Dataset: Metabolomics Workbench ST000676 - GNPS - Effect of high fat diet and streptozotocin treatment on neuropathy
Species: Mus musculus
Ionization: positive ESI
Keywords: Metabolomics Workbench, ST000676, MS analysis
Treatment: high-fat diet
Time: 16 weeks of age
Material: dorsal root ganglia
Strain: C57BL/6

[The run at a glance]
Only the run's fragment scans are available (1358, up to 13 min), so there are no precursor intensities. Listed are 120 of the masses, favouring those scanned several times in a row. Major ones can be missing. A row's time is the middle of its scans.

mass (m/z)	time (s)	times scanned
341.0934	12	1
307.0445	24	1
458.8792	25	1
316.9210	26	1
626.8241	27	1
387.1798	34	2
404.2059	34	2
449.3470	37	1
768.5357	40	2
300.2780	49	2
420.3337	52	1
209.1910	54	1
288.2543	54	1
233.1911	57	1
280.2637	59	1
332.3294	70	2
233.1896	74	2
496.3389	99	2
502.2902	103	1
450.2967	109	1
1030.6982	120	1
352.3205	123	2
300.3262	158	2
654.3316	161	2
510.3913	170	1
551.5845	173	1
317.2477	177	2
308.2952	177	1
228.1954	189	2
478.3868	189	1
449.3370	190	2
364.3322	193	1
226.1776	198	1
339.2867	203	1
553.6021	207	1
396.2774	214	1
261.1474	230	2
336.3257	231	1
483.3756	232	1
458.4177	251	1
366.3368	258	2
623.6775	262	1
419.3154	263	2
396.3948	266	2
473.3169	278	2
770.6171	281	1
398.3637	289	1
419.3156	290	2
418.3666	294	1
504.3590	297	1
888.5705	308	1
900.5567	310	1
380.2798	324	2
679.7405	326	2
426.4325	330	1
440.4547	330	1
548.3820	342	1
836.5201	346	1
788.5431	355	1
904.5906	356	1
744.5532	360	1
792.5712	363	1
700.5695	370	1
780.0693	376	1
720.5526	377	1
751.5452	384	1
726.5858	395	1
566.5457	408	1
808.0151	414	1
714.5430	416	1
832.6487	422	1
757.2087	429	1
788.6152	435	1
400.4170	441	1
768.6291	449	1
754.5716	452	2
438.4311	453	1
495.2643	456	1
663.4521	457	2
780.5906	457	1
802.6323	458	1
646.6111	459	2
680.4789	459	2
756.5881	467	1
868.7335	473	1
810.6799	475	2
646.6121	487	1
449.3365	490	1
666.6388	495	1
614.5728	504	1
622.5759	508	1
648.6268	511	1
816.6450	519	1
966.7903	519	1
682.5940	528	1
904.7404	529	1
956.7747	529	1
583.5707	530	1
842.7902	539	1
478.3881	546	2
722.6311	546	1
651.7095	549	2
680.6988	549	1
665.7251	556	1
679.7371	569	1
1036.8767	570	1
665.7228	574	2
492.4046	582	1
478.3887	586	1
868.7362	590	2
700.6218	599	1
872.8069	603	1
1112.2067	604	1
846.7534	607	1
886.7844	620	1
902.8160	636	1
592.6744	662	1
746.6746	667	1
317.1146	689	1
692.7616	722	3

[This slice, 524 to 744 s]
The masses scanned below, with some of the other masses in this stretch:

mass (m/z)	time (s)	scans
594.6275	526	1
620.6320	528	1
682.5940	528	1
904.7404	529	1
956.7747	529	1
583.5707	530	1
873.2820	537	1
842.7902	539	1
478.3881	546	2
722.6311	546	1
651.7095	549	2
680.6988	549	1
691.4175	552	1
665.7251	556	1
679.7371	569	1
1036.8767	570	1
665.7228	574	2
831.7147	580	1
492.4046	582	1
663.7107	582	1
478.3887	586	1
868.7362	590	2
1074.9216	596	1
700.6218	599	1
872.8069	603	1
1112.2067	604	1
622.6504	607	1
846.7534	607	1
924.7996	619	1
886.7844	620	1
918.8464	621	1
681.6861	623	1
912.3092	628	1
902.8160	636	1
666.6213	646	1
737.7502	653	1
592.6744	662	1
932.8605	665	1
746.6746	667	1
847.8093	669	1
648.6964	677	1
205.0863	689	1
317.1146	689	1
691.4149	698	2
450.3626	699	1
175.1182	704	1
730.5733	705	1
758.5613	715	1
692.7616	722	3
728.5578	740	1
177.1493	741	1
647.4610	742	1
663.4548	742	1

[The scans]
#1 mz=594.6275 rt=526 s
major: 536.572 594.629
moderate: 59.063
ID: Reads as inorganic or metal-containing ion.

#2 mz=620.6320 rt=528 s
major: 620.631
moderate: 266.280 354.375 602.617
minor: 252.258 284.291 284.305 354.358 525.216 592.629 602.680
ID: Ion formula C41H82NO2+; adduct and structure open. This scan alone may not settle the call.

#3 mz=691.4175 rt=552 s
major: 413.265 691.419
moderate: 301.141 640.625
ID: Ion formula probably C40H60NaO8+.
Fragment ions:
m/z 691.419 C40H60NaO8+ precursor
m/z 413.265 C24H38NaO4+

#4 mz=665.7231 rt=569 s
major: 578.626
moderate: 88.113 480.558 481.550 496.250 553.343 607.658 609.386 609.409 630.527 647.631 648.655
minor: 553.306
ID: Reads as inorganic or metal-containing ion. This scan alone may not settle the call.

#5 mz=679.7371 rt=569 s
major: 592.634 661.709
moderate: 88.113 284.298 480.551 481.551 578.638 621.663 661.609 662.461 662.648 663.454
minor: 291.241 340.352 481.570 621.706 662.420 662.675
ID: Reads as inorganic or metal-containing ion. This scan alone may not settle the call.

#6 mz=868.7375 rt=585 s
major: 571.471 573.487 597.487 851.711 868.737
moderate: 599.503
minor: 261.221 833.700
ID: Lipid: TG 52:6 (C55H94O6, [M+NH4]+).
Fragment ions:
m/z 868.737 C55H98NO6+ precursor
m/z 851.711 C55H95O6+ loss of NH3
m/z 833.700 C55H93O5+ loss of H2O + NH3
m/z 599.503 C39H67O4+
m/z 597.487 C39H65O4+
m/z 573.487 C37H65O4+
m/z 571.471 C37H63O4+
m/z 261.221 C18H29O+

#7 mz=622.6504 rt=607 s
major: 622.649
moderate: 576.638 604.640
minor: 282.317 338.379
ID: Ion C41H84NO2+, likely [M+H]+ of C41H83NO2; structure open.

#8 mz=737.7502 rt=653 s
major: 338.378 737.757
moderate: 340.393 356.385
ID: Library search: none. Formula candidates: C47H97N2O3+ 0.12.

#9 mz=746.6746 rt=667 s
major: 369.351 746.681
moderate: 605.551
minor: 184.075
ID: Probably CE 24:4, C51H84O2, as [M+NH4]+.
Fragment ions:
m/z 746.681 C51H88NO2+ precursor
m/z 605.551 C42H71NO+•
m/z 369.351 C27H45+
m/z 184.075 C12H10NO+

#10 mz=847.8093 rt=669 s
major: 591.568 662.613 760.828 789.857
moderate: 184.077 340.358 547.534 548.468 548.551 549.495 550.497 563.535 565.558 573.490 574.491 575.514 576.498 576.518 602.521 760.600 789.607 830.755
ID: Ion formula probably C55H107O5+.

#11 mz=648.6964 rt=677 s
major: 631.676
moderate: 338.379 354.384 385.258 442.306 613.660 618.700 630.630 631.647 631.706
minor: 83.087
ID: Ion formula probably C44H90NO+. This scan alone may not settle the call.
Fragment ions:
m/z 631.676 C44H87O+ loss of NH3
m/z 613.660 C44H85+ loss of H2O + NH3
m/z 338.379 C23H48N+

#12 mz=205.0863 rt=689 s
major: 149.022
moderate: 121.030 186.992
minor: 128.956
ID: Likely Monobutyl phthalate, CCCCOC(=O)c1ccccc1C(=O)O or a close isomer (C12H14O4, [M+H-H2O]+).
Fragment ions:
m/z 149.022 C8H5O3+ loss of C4H8
Candidates for C12H14O4 [M+H-H2O]+, with the chance of each:
Monobutyl phthalate, CCCCOC(=O)c1ccccc1C(=O)O (40%)
other (60%)

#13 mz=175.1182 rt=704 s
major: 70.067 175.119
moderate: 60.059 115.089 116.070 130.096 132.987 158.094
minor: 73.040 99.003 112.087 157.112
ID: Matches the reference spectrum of Arginine. Formula C6H14N4O2, ion [M+H]+, structure N=C(N)NCCCC(N)C(=O)O.
Fragment ions:
m/z 175.119 C6H15N4O2+ precursor
m/z 130.096 C5H12N3O+ loss of CH3NO
m/z 116.070 C5H10NO2+ (piece *CCCC(N)C(=O)O)
m/z 112.087 C5H10N3+ loss of CH5NO2

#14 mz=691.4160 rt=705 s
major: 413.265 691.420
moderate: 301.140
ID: Ion formula C40H60NaO8+; adduct and structure open. This scan alone may not settle the call.
Fragment ions:
m/z 691.420 C40H60NaO8+ precursor
m/z 413.265 C24H38NaO4+
m/z 301.140 C16H22NaO4+

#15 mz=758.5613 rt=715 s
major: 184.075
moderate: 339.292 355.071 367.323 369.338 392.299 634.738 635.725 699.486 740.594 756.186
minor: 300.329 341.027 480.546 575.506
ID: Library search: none. Formula candidates: C38H80NO13+ 0.13. Mass differences fit C3H9N to 699.486.

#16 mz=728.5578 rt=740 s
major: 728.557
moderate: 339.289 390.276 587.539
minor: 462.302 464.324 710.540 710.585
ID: Ion C41H79NO7P+, likely [M+H]+ of C41H78NO7P; structure open.
Fragment ions:
m/z 728.557 C41H79NO7P+ precursor
m/z 587.539 C39H71O3+
m/z 339.289 C21H39O3+

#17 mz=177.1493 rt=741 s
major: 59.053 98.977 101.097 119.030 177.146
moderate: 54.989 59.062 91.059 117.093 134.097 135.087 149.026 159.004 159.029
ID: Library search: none. No confident formula. By mass alone: 101.097 C6H13O+.

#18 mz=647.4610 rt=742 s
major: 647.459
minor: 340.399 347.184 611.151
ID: Ion formula probably C42H64O3P+. This scan alone may not settle the call.

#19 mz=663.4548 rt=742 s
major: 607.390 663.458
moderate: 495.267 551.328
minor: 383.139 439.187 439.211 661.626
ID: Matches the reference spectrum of Tris(2,4-di-tert-butylphenyl)phosphate. Formula C42H63O4P, ion [M+H]+, structure CC(C)(C)c1cc(C(C)(C)C)ccc1OP(=O)(Oc1ccc(C(C)(C)C)cc1C(C)(C)C)Oc1ccc(C(C)(C)C)cc1C(C)(C)C.
Fragment ions:
m/z 663.458 C42H64O4P+ precursor
m/z 607.390 C38H56O4P+ loss of C4H8
m/z 551.328 C34H48O4P+
m/z 495.267 C30H40O4P+
m/z 383.139 C22H24O4P+

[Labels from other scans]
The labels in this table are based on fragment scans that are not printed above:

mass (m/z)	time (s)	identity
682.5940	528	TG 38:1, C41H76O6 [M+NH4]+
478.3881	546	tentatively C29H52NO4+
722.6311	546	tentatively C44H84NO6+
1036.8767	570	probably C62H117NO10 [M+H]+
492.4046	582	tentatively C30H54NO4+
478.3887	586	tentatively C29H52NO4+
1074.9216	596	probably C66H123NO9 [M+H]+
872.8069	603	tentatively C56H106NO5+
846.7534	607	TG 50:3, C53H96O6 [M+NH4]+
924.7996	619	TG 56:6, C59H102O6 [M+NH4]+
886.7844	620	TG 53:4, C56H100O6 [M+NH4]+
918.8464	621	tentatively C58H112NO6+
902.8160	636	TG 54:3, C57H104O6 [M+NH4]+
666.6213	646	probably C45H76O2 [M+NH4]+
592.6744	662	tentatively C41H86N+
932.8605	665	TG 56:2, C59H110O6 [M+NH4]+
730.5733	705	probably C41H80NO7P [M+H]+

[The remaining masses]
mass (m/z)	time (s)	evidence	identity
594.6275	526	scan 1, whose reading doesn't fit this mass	unlabelled
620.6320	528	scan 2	probably C41H82NO2+
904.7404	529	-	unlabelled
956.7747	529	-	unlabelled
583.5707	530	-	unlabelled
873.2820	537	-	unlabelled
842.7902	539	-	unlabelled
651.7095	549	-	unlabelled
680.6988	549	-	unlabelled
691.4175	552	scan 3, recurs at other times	tentatively C40H60NaO8+ (perhaps background, or a peak's tail)
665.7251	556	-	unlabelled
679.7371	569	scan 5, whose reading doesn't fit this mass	unlabelled
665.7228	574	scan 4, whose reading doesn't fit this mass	unlabelled
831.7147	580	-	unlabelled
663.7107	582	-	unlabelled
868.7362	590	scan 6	TG 52:6, C55H94O6 [M+NH4]+
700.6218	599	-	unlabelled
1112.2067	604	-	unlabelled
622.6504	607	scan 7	probably C41H83NO2 [M+H]+
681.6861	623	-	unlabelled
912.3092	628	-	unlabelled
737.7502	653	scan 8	unlabelled
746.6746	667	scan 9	likely CE 24:4, C51H84O2 [M+NH4]+
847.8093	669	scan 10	tentatively C55H107O5+
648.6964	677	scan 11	tentatively C44H90NO+
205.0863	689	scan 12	likely Monobutyl phthalate or an isomer, C12H14O4 [M+H-H2O]+, usually a lab contaminant
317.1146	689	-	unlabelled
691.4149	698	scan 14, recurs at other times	probably C40H60NaO8+ (perhaps background, or a peak's tail)
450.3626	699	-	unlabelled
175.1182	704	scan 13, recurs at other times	putatively Arginine, C6H14N4O2 [M+H]+ (perhaps background, or a peak's tail)
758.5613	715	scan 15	unlabelled
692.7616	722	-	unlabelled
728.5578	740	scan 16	probably C41H78NO7P [M+H]+
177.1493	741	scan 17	unlabelled
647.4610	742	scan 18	tentatively C42H64O3P+
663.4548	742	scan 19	putatively Tris(2,4-di-tert-butylphenyl)phosphate, C42H63O4P [M+H]+, usually a lab contaminant